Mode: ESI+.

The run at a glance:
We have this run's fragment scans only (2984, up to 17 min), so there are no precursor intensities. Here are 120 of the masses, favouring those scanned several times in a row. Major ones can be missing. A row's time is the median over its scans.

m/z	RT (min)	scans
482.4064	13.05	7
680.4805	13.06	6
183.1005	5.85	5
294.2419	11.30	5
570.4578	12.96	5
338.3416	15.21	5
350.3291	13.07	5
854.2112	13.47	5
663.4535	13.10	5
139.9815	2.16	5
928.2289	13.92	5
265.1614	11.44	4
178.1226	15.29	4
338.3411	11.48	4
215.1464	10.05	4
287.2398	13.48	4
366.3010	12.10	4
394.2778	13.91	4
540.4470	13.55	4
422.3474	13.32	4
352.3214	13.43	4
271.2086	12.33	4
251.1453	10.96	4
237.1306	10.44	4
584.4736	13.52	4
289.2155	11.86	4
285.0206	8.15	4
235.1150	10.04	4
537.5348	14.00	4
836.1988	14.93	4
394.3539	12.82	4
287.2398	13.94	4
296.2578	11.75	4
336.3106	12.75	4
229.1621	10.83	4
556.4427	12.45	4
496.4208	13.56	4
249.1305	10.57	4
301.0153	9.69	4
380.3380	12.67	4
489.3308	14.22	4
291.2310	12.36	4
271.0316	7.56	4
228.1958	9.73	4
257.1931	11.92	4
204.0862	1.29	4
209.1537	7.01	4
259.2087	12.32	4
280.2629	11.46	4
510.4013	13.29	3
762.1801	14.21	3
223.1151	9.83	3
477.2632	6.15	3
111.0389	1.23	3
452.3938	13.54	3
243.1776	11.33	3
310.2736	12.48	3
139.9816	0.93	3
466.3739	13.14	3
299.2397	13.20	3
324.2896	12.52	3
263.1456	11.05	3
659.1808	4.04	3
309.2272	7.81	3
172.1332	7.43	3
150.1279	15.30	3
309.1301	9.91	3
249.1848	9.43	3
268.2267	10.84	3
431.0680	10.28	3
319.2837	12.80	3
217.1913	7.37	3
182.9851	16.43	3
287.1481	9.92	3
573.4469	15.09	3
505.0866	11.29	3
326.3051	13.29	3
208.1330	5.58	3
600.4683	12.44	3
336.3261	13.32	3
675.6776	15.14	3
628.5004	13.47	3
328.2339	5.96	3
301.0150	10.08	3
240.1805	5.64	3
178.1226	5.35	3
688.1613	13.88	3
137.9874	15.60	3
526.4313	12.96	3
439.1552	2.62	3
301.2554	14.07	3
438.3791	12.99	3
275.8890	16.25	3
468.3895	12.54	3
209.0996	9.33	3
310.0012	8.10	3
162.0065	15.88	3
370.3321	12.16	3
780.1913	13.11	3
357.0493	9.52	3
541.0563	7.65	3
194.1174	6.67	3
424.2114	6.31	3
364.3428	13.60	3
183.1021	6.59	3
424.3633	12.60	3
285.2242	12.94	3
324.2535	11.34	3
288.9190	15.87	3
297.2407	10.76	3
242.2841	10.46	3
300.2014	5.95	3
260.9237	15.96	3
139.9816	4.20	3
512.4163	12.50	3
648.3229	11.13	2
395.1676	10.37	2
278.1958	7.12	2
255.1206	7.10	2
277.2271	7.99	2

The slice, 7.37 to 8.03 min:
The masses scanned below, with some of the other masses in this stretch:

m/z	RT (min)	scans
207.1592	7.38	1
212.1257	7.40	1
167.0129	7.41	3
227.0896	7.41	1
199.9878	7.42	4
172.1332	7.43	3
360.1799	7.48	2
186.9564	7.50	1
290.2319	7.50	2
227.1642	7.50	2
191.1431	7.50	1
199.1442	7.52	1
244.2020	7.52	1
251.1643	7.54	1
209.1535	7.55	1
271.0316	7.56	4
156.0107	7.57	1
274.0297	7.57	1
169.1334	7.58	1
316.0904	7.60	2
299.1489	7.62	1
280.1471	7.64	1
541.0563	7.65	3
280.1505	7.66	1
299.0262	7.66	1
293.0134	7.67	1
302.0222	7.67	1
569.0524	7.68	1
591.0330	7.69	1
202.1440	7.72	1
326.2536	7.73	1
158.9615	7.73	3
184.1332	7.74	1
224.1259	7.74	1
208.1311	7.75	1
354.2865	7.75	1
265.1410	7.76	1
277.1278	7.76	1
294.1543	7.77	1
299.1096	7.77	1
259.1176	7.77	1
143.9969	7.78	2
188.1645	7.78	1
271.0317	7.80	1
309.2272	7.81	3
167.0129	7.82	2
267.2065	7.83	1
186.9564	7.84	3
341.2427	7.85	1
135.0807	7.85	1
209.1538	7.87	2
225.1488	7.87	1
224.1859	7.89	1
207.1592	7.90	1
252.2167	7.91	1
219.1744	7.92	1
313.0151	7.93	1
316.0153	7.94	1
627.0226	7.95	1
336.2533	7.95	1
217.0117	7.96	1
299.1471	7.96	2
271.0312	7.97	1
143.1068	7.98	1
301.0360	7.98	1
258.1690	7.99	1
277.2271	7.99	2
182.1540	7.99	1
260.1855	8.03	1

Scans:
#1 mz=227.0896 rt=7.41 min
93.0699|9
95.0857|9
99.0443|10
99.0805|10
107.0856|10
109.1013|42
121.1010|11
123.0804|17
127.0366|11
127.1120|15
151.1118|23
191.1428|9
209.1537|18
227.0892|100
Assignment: By mass alone: 127.1120 C8H15O+, 121.1010 C9H13+, 109.1013 C8H13+, 107.0856 C8H11+, 99.0443 C5H7O2+, 95.0857 C7H11+, 93.0699 C7H9+.

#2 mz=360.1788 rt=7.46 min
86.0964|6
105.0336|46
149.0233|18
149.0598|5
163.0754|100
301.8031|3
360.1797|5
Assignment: [M+NH4]+ of C20H22O5; a weak lead is Di(propylene glycol) dibenzoate, CC(COCC(C)OC(=O)c1ccccc1)OC(=O)c1ccccc1 or something close to it. Estimated probability 0.59.
Candidates for C20H22O5 [M+NH4]+, with the chance of each: 0.24 Di(propylene glycol) dibenzoate, CC(COCC(C)OC(=O)c1ccccc1)OC(=O)c1ccccc1; 0.13 2-(2-benzoyloxypropoxy)propyl benzoate, CC(COC(=O)c1ccccc1)OCC(C)OC(=O)c1ccccc1; 0.09 3-(3-benzoyloxypropoxy)propyl benzoate, O=C(OCCCOCCCOC(=O)c1ccccc1)c1ccccc1; 0.08 2-(1-benzoyloxypropan-2-yloxy)propyl benzoate, CC(COC(=O)c1ccccc1)OC(C)COC(=O)c1ccccc1; 0.46 other
Peak formulas, by exact mass: 105.0336: C7H5O+; 149.0233: C8H5O3+; 149.0598: C9H9O2+; 163.0754: C10H11O2+; 360.1797: C20H26NO5+ (precursor)

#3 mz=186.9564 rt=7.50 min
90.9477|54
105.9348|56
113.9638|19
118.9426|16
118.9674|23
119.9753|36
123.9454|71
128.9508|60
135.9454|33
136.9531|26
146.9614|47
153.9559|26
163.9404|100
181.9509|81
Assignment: Likely inorganic or metal-containing ion. Estimated probability 0.80.

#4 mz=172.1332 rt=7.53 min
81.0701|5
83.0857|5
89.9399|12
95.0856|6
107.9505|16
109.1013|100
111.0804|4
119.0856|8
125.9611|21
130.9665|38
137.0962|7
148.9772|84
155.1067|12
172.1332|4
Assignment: Ion C9H18NO2+, likely [M+NH4]+ of C9H14O2; structure open. Some main peaks are unassigned, so the spectrum may be mixed.

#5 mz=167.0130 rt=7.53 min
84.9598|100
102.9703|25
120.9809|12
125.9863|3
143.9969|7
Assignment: Likely inorganic or metal-containing ion. Estimated probability 0.80.

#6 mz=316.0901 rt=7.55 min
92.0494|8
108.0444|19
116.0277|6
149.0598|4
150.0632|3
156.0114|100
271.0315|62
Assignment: Formula candidates: C13H13F3N3O3+, score 0.24. Neutral losses: C2H7N to 271.0315. By mass alone: 92.0494 C6H6N+.

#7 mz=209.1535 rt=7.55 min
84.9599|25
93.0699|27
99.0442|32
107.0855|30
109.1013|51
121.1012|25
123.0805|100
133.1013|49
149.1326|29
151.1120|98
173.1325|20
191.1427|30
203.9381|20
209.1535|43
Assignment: Ion C13H21O2+, likely [M+H]+ of C13H20O2; structure open. Estimated probability 0.77.
Candidates for C13H20O2 [M+H]+, with the chance of each: 0.22 CC(=O)C=CC12OC1(C)CCCC2(C)C; 0.09 3,5,5-trimethyl-4-(3-oxobutyl)cyclohex-2-en-1-one, CC(=O)CCC1C(C)=CC(=O)CC1(C)C; 0.69 other
Peak formulas, by exact mass: 93.0699: C7H9+; 99.0442: C5H7O2+; 107.0855: C8H11+; 109.1013: C8H13+; 121.1012: C9H13+ (C4H8O2 lost); 123.0805: C8H11O+ (C5H10O lost); 133.1013: C10H13+ (C3H8O2 lost); 149.1326: C11H17+ (C2H4O2 lost); 151.1120: C10H15O+ (C3H6O lost); 173.1325: C13H17+ (2 H2O lost); 191.1427: C13H19O+ (H2O lost); 209.1535: C13H21O2+ (precursor)

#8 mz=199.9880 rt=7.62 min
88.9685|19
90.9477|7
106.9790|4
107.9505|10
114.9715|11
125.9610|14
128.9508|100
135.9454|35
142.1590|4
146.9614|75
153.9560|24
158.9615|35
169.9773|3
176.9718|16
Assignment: Likely inorganic or metal-containing ion. Estimated probability 0.80.

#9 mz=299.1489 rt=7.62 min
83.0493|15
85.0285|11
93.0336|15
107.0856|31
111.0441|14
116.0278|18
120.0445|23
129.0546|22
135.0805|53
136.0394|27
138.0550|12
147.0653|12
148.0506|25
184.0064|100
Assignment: Ion formula probably C15H23O6+. This scan alone may not settle the call.

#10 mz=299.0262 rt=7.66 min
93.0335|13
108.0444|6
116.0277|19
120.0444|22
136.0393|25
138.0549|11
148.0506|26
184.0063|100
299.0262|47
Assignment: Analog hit: sulfamethizole | Cc1nnc(NS(=O)(=O)c2ccc(N)cc2)s1 | [M+H]+ | delta +27.9949 | +CO. Likely C10H10N4O3S2, observed as [M+H]+. The formula is firmer than the structure.
Peak formulas, by exact mass: 93.0335: C6H5O+; 108.0444: C6H6NO+; 116.0277: C3H6N3S+; 120.0444: C7H6NO+; 136.0393: C7H6NO2+; 138.0549: C7H8NO2+; 148.0506: C7H6N3O+; 184.0063: C7H6NO3S+; 299.0262: C10H11N4O3S2+ (precursor)

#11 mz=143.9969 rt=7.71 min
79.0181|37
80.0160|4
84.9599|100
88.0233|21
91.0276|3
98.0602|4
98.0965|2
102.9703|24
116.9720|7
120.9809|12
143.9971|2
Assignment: Probably not a sample metabolite as such: calcium adduct ion, CaC3H6NO3+. Estimated probability 0.58.

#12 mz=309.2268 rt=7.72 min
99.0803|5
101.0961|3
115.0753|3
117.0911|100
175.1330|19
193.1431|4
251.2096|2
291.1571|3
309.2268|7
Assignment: [M+H]+ of C15H32O6; a weak lead is PPG (5), CC(O)COC(C)COC(C)COC(C)COC(C)CO or something close to it. Estimated probability 0.51. Likely class: Organooxygen compounds.
Candidates for C15H32O6 [M+H]+, with the chance of each: 0.20 PPG (5), CC(O)COC(C)COC(C)COC(C)COC(C)CO; 0.10 OCCCOCCCOCCCOCCCOCCCO; 0.08 CC(O)COCC(C)OC(C)COCC(C)OC(C)CO; 0.05 CC(O)COC(C)COCC(C)OCC(C)OCC(C)O; 0.03 CC(O)COCC(C)OCC(C)OCC(C)OCC(C)O (in silico); 0.54 other
Peak formulas, by exact mass: 99.0803: C6H11O+; 117.0911: C6H13O2+; 175.1330: C9H19O3+; 309.2268: C15H33O6+ (precursor)

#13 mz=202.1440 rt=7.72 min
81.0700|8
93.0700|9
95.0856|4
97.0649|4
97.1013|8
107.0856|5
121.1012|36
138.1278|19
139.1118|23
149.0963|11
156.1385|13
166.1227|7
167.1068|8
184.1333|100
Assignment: [M+H]+ of C10H19NO3; best candidate, uncertain: 10-amino-10-oxodecanoic acid, NC(=O)CCCCCCCCC(=O)O. Estimated probability 0.62.
Candidates for C10H19NO3 [M+H]+, with the chance of each: 0.62 10-amino-10-oxodecanoic acid, NC(=O)CCCCCCCCC(=O)O; 0.08 8-amino-3,6-dimethyl-8-oxooctanoic acid, CC(CCC(C)CC(=O)O)CC(N)=O; 0.30 other
Peak formulas, by exact mass: 81.0700: C6H9+; 93.0700: C7H9+; 97.0649: C6H9O+; 97.1013: C7H13+; 107.0856: C8H11+; 121.1012: C9H13+; 138.1278: C9H16N+ (CH2O2 + H2O lost); 139.1118: C9H15O+ (CH5NO2 lost); 149.0963: C10H13O+ (2 H2O + NH3 lost); 156.1385: C9H18NO+ (CH2O2 lost); 166.1227: C10H16NO+ (2 H2O lost); 167.1068: C10H15O2+ (H2O + NH3 lost); 184.1333: C10H18NO2+ (H2O lost)

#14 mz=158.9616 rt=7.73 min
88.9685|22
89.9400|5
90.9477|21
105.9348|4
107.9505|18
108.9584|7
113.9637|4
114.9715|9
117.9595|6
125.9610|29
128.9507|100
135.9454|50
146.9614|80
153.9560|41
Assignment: Likely salt cluster ion. Estimated probability 0.80.

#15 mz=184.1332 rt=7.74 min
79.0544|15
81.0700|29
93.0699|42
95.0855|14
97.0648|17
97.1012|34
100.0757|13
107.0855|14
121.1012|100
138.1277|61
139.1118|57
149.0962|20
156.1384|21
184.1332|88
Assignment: Appears at about the same time as scan 13, and the two masses fit one molecule, C10H19NO3, as [M+H]+ there and [M+H-H2O]+ here. So this ion is probably C10H18NO2+.
Peak formulas, by exact mass: 79.0544: C6H7+; 81.0700: C6H9+; 93.0699: C7H9+ (C3H9NO2 lost); 95.0855: C7H11+ (C3H7NO2 lost); 97.0648: C6H9O+ (C4H9NO lost); 97.1012: C7H13+ (C3H5NO2 lost); 107.0855: C8H11+ (C2H7NO2 lost); 121.1012: C9H13+ (CH5NO2 lost); 138.1277: C9H16N+ (CH2O2 lost); 139.1118: C9H15O+ (CH3NO lost); 149.0962: C10H13O+ (H2O + NH3 lost); 156.1384: C9H18NO+ (CO lost); 184.1332: C10H18NO2+ (precursor)

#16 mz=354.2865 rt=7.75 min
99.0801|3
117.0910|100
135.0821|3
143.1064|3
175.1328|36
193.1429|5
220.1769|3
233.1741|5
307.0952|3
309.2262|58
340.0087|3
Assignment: Ion C17H40NO6+, likely [M+NH4]+ of C17H36O6; structure open. Estimated probability 0.98. Likely class: Organooxygen compounds.
Candidates for C17H36O6 [M+NH4]+, with the chance of each: 0.43 CCOCC(C)OCC(C)OCC(C)OCC(C)OCC(C)O; 0.11 CCOC(C)COC(C)COC(C)COC(C)COC(C)CO; 0.03 CCOCCCOCCCOCCCOCCCOCCCO (in silico); 0.43 other
Peak formulas, by exact mass: 117.0910: C6H13O2+; 175.1328: C9H19O3+; 193.1429: C9H21O4+; 309.2262: C15H33O6+ (C2H7N lost)

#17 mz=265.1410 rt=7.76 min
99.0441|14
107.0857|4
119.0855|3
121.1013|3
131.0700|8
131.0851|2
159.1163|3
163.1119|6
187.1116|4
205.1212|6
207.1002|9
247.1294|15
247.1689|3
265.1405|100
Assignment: Ion formula probably C13H22NaO4+. This scan alone may not settle the call. Estimated probability 0.79.
Peak formulas, by exact mass: 99.0441: C5H7O2+; 107.0857: C8H11+; 119.0855: C9H11+; 121.1013: C9H13+; 131.0700: C6H11O3+; 131.0851: C10H11+; 159.1163: C12H15+; 163.1119: C11H15O+; 187.1116: C13H15O+; 207.1002: C10H16NaO3+ (C3H6O lost); 247.1294: C13H20NaO3+ (H2O lost); 265.1405: C13H22NaO4+ (precursor)

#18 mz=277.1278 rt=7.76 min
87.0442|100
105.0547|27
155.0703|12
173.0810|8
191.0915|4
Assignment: [M+H]+ of C12H20O7; best candidate, uncertain: 3R-[3R-(3R-Hydroxybutyryloxy)-butyryloxy)buteric acid, CC(O)CC(=O)OC(C)CC(=O)OC(C)CC(=O)O. Estimated probability 0.54.
Candidates for C12H20O7 [M+H]+, with the chance of each: 0.54 3R-[3R-(3R-Hydroxybutyryloxy)-butyryloxy)buteric acid, CC(O)CC(=O)OC(C)CC(=O)OC(C)CC(=O)O; 0.46 other
Peak formulas, by exact mass: 87.0442: C4H7O2+; 105.0547: C4H9O3+; 155.0703: C8H11O3+; 173.0810: C8H13O4+

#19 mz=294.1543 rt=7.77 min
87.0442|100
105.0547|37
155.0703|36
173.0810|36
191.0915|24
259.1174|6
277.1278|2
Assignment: Elutes with scan 18, and the two masses fit one molecule, C12H20O7, as [M+H]+ there and [M+NH4]+ here. [M+NH4]+ of C12H20O7; best candidate, uncertain: 3R-[3R-(3R-Hydroxybutyryloxy)-butyryloxy)buteric acid, CC(O)CC(=O)OC(C)CC(=O)OC(C)CC(=O)O. Estimated probability 0.58.
Candidates for C12H20O7 [M+NH4]+, with the chance of each: 0.58 3R-[3R-(3R-Hydroxybutyryloxy)-butyryloxy)buteric acid, CC(O)CC(=O)OC(C)CC(=O)OC(C)CC(=O)O; 0.42 other
Peak formulas, by exact mass: 87.0442: C4H7O2+; 105.0547: C4H9O3+; 155.0703: C8H11O3+; 173.0810: C8H13O4+; 191.0915: C8H15O5+; 259.1174: C12H19O6+ (H2O + NH3 lost)

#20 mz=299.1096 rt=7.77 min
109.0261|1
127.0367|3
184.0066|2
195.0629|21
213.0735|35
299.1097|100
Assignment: Elutes with scan 18, and the two masses fit one molecule, C12H20O7, as [M+H]+ there and [M+Na]+ here. [M+Na]+ of C12H20O7, probably 3R-[3R-(3R-Hydroxybutyryloxy)-butyryloxy)buteric acid, CC(O)CC(=O)OC(C)CC(=O)OC(C)CC(=O)O. Estimated probability 0.71.
Candidates for C12H20O7 [M+Na]+, with the chance of each: 0.71 3R-[3R-(3R-Hydroxybutyryloxy)-butyryloxy)buteric acid, CC(O)CC(=O)OC(C)CC(=O)OC(C)CC(=O)O; 0.29 other
Peak formulas, by exact mass: 127.0367: C4H8NaO3+; 195.0629: C8H12NaO4+; 213.0735: C8H14NaO5+ (C4H6O2 lost); 299.1097: C12H20NaO7+ (precursor)

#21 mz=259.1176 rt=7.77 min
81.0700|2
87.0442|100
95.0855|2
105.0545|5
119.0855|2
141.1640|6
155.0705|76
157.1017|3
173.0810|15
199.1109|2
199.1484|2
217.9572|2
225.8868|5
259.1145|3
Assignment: Ion formula C12H19O6+; adduct and structure open. Estimated probability 0.99.
Candidates, with the chance of each: 0.19 4,8,12-trimethyl-1,5,9-trioxacyclododecane-2,6,10-trione, CC1CC(=O)OC(C)CC(=O)OC(C)CC(=O)O1 as [M+H]+; 0.08 3R-[3R-(3R-Hydroxybutyryloxy)-butyryloxy)buteric acid, CC(O)CC(=O)OC(C)CC(=O)OC(C)CC(=O)O as [M+H-H2O]+; 0.73 other
Peak formulas, by exact mass: 87.0442: C4H7O2+; 105.0545: C4H9O3+; 155.0705: C8H11O3+; 173.0810: C8H13O4+ (C4H6O2 lost); 259.1145: C12H19O6+ (precursor)

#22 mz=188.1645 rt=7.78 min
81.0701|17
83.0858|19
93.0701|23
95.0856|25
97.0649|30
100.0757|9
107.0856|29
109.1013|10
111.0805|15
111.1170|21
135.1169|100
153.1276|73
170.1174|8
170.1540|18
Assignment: Ion formula C10H22NO2+; adduct and structure open. Estimated probability 1.00.
Peak formulas, by exact mass: 81.0701: C6H9+; 83.0858: C6H11+; 93.0701: C7H9+; 95.0856: C7H11+; 97.0649: C6H9O+; 100.0757: C5H10NO+ (C5H12O lost); 107.0856: C8H11+; 109.1013: C8H13+; 111.0805: C7H11O+; 111.1170: C8H15+ (C2H7NO2 lost); 135.1169: C10H15+ (2 H2O + NH3 lost); 153.1276: C10H17O+ (H2O + NH3 lost); 170.1540: C10H20NO+ (H2O lost)

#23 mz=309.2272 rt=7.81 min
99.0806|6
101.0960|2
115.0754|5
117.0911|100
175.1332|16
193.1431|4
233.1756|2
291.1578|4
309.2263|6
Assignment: [M+H]+ of C15H32O6; a weak lead is PPG (5), CC(O)COC(C)COC(C)COC(C)COC(C)CO or something close to it. Estimated probability 0.50. Likely class: Organooxygen compounds.
Candidates for C15H32O6 [M+H]+, with the chance of each: 0.20 PPG (5), CC(O)COC(C)COC(C)COC(C)COC(C)CO; 0.10 OCCCOCCCOCCCOCCCOCCCO; 0.08 CC(O)COCC(C)OC(C)COCC(C)OC(C)CO; 0.05 CC(O)COC(C)COCC(C)OCC(C)OCC(C)O; 0.03 CC(O)COCC(C)OCC(C)OCC(C)OCC(C)O (in silico); 0.54 other
Peak formulas, by exact mass: 99.0806: C6H11O+; 115.0754: C6H11O2+; 117.0911: C6H13O2+; 175.1332: C9H19O3+; 309.2263: C15H33O6+ (precursor)

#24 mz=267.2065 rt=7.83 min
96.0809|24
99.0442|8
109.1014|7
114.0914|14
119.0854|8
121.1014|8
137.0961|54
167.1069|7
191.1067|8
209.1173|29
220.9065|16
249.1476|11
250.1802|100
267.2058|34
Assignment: Ion formula C15H27N2O2+; adduct and structure open. Estimated probability 0.97.
Peak formulas, by exact mass: 96.0809: C6H10N+; 99.0442: C5H7O2+; 109.1014: C8H13+; 114.0914: C6H12NO+; 119.0854: C9H11+; 121.1014: C9H13+; 137.0961: C9H13O+; 167.1069: C10H15O2+; 250.1802: C15H24NO2+ (NH3 lost); 267.2058: C15H27N2O2+ (precursor)

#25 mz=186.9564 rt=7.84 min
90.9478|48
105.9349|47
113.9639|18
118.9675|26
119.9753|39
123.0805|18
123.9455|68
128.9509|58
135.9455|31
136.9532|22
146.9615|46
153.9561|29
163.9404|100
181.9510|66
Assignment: Likely inorganic or metal-containing ion. Estimated probability 0.80.

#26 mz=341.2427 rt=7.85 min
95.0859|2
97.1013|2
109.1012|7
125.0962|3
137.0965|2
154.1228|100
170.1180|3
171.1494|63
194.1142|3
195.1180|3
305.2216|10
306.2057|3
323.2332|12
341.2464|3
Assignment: Ion C18H33N2O4+, likely [M+H]+ of C18H32N2O4; structure open. Estimated probability 0.88.
Peak formulas, by exact mass: 109.1012: C8H13+; 154.1228: C9H16NO+; 171.1494: C9H19N2O+; 305.2216: C18H29N2O2+ (2 H2O lost); 323.2332: C18H31N2O3+ (H2O lost); 341.2464: C18H33N2O4+ (precursor)

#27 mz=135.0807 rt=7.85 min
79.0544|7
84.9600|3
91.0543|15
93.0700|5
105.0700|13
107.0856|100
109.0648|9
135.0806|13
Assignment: Ion formula C9H11O+; adduct and structure open. Estimated probability 1.00. Likely class: Benzene and substituted derivatives.
Peak formulas, by exact mass: 79.0544: C6H7+ (C3H4O lost); 91.0543: C7H7+ (C2H4O lost); 93.0700: C7H9+ (C2H2O lost); 105.0700: C8H9+ (CH2O lost); 107.0856: C8H11+ (CO lost); 109.0648: C7H9O+ (C2H2 lost); 135.0806: C9H11O+ (precursor)

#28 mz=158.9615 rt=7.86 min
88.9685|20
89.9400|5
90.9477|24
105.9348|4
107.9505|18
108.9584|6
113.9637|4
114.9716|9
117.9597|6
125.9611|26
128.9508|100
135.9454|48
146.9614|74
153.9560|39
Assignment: Likely salt cluster ion. Estimated probability 0.80.

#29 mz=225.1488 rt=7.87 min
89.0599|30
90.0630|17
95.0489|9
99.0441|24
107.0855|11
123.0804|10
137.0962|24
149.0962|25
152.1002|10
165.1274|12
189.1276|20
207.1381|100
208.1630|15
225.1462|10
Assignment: Ion C13H21O3+, likely [M+H]+ of C13H20O3; structure open. Estimated probability 0.88.
Peak formulas, by exact mass: 95.0489: C6H7O+; 99.0441: C5H7O2+; 107.0855: C8H11+; 123.0804: C8H11O+; 137.0962: C9H13O+ (C4H8O2 lost); 149.0962: C10H13O+ (C3H8O2 lost); 165.1274: C11H17O+ (C2H4O2 lost); 189.1276: C13H17O+ (2 H2O lost); 207.1381: C13H19O2+ (H2O lost); 225.1462: C13H21O3+ (precursor)

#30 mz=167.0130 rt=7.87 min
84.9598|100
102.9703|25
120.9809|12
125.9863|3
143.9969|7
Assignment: Likely inorganic or metal-containing ion. Estimated probability 0.80.

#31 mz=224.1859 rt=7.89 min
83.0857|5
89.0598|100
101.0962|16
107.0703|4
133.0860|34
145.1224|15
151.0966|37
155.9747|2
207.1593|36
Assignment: Best structure, with high confidence: Triethylene glycol monobutyl ether, CCCCOCCOCCOCCO (C10H22O4, [M+NH4]+). Estimated probability 0.96. Likely class: Organooxygen compounds.
Candidates for C10H22O4 [M+NH4]+, with the chance of each: 0.96 Triethylene glycol monobutyl ether, CCCCOCCOCCOCCO; 0.04 other
Peak formulas, by exact mass: 83.0857: C6H11+; 89.0598: C4H9O2+ (*CCOCCO); 101.0962: C6H13O+ (*CCOCCCC); 107.0703: C4H11O3+ (*OCCOCCO); 145.1224: C8H17O2+ (*CCOCCOCCCC); 151.0966: C6H15O4+ (*OCCOCCOCCO); 207.1593: C10H23O4+ (NH3 lost)

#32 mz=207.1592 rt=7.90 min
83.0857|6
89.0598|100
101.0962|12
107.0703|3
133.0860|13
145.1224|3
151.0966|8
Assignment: Appears at about the same time as scan 31, and the two masses fit one molecule, C10H22O4, as [M+NH4]+ there and [M+H]+ here. The ion is then C10H23O4+.
Peak formulas, by exact mass: 83.0857: C6H11+; 89.0598: C4H9O2+; 101.0962: C6H13O+; 133.0860: C6H13O3+ (C4H10O lost); 151.0966: C6H15O4+ (C4H8 lost)

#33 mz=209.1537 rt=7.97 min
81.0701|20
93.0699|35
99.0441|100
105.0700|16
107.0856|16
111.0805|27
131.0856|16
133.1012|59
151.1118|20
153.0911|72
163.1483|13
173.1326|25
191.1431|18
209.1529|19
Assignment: Ion formula C13H21O2+; adduct and structure open. Estimated probability 1.00.
Peak formulas, by exact mass: 81.0701: C6H9+; 93.0699: C7H9+; 99.0441: C5H7O2+; 105.0700: C8H9+; 107.0856: C8H11+; 111.0805: C7H11O+ (C6H10O lost); 131.0856: C10H11+; 133.1012: C10H13+ (C3H8O2 lost); 151.1118: C10H15O+ (C3H6O lost); 153.0911: C9H13O2+ (C4H8 lost); 163.1483: C12H19+ (CH2O2 lost); 173.1326: C13H17+ (2 H2O lost); 191.1431: C13H19O+ (H2O lost); 209.1529: C13H21O2+ (precursor)

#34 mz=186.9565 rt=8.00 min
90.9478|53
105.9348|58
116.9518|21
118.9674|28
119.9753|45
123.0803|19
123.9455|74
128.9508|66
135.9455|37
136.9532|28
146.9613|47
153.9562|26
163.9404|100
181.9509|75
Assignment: Likely inorganic or metal-containing ion. Estimated probability 0.80.

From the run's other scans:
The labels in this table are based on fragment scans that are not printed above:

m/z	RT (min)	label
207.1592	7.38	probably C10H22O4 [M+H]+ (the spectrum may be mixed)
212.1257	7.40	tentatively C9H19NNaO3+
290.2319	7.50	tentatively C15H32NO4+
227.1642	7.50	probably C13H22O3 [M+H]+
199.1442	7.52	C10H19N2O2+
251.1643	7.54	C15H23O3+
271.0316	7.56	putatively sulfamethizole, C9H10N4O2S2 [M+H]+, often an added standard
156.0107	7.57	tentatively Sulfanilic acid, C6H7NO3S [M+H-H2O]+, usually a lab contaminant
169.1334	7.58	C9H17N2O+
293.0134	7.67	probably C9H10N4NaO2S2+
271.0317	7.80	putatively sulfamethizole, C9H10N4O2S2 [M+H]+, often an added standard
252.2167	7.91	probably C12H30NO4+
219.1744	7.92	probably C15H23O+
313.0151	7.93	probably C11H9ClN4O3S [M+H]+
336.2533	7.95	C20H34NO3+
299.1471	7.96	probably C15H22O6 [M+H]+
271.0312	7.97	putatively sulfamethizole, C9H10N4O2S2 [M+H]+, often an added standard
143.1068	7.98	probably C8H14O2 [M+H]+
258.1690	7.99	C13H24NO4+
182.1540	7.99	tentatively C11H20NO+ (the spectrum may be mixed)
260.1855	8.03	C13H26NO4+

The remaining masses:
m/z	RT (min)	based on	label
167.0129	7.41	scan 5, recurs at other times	probably an inorganic or metal-containing ion (perhaps background, or a peak's tail)
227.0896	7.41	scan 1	unknown
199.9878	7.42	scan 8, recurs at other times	probably an inorganic or metal-containing ion (perhaps background, or a peak's tail)
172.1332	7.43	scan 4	probably C9H14O2 [M+NH4]+ (the spectrum may be mixed)
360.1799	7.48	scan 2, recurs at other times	tentatively Di(propylene glycol) dibenzoate or an isomer, C20H22O5 [M+NH4]+, usually a lab contaminant (perhaps background, or a peak's tail)
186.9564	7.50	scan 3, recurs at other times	probably an inorganic or metal-containing ion (perhaps background, or a peak's tail)
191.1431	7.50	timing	probably [M+H-2H2O]+ of the molecule that gives 227.1642 (C13H22O3)
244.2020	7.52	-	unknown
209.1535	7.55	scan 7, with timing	probably [M+H-H2O]+ of the molecule that gives 227.1642 (C13H22O3)
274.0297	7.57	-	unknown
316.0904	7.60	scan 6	unknown
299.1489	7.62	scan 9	tentatively C15H23O6+
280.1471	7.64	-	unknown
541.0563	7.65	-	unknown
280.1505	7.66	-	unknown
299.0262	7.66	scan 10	probably C10H10N4O3S2 [M+H]+
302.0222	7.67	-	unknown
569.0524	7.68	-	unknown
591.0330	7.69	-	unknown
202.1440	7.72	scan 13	tentatively 10-amino-10-oxodecanoic acid, C10H19NO3 [M+H]+
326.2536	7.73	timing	probably [M+NH4]+ of the molecule that gives 309.2272 (tentatively PPG (5) or an isomer), usually a lab contaminant
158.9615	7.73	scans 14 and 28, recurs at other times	probably a salt cluster ion (perhaps background, or a peak's tail)
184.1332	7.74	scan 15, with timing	probably [M+H-H2O]+ of the molecule that gives 202.1440 (tentatively 10-amino-10-oxodecanoic acid)
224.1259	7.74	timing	probably [M+Na]+ of the molecule that gives 202.1440 (tentatively 10-amino-10-oxodecanoic acid)
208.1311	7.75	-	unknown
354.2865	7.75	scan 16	probably C17H36O6 [M+NH4]+
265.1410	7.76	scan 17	tentatively C13H22NaO4+
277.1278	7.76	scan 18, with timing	probably [M+H]+ of the molecule that gives 299.1096 (C12H20O7)
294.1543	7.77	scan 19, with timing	probably [M+NH4]+ of the molecule that gives 299.1096 (C12H20O7)
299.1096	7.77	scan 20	likely 3R-[3R-(3R-Hydroxybutyryloxy)-butyryloxy)buteric acid, C12H20O7 [M+Na]+
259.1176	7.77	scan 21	C12H19O6+
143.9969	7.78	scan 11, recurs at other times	probably a calcium adduct ion (perhaps background, or a peak's tail)
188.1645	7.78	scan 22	C10H22NO2+
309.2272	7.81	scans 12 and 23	tentatively PPG (5) or an isomer, C15H32O6 [M+H]+, usually a lab contaminant
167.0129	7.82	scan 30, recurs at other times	probably an inorganic or metal-containing ion (perhaps background, or a peak's tail)
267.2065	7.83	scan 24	C15H27N2O2+
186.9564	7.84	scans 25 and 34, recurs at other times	probably an inorganic or metal-containing ion (perhaps background, or a peak's tail)
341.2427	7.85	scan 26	probably C18H32N2O4 [M+H]+
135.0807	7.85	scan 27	C9H11O+
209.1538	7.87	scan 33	C13H21O2+
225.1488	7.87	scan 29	probably C13H20O3 [M+H]+
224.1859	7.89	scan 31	Triethylene glycol monobutyl ether, C10H22O4 [M+NH4]+, usually a lab contaminant
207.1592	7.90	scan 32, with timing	probably [M+H]+ of the molecule that gives 224.1859 (Triethylene glycol monobutyl ether), usually a lab contaminant
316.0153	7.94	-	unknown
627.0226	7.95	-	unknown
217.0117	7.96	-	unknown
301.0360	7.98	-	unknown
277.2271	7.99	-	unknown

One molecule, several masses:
- At 7.50 min, 3 masses probably come from one molecule, C13H22O3: 227.1642 [M+H]+, 209.1535 [M+H-H2O]+ and 191.1431 [M+H-2H2O]+.
- At 7.72 min, 3 masses probably come from one molecule, tentatively 10-amino-10-oxodecanoic acid (C10H19NO3): 202.1440 [M+H]+, 224.1259 [M+Na]+ and 184.1332 [M+H-H2O]+.
- At 7.77 min, 3 masses probably come from one molecule, likely 3R-[3R-(3R-Hydroxybutyryloxy)-butyryloxy)buteric acid (C12H20O7): 299.1096 [M+Na]+, 277.1278 [M+H]+ and 294.1543 [M+NH4]+.
- At 7.81 min, 2 masses probably come from one molecule, tentatively PPG (5) or an isomer (C15H32O6), usually a lab contaminant: 309.2272 [M+H]+ and 326.2536 [M+NH4]+.
- At 7.89 min, 2 masses probably come from one molecule, Triethylene glycol monobutyl ether (C10H22O4), usually a lab contaminant: 224.1859 [M+NH4]+ and 207.1592 [M+H]+.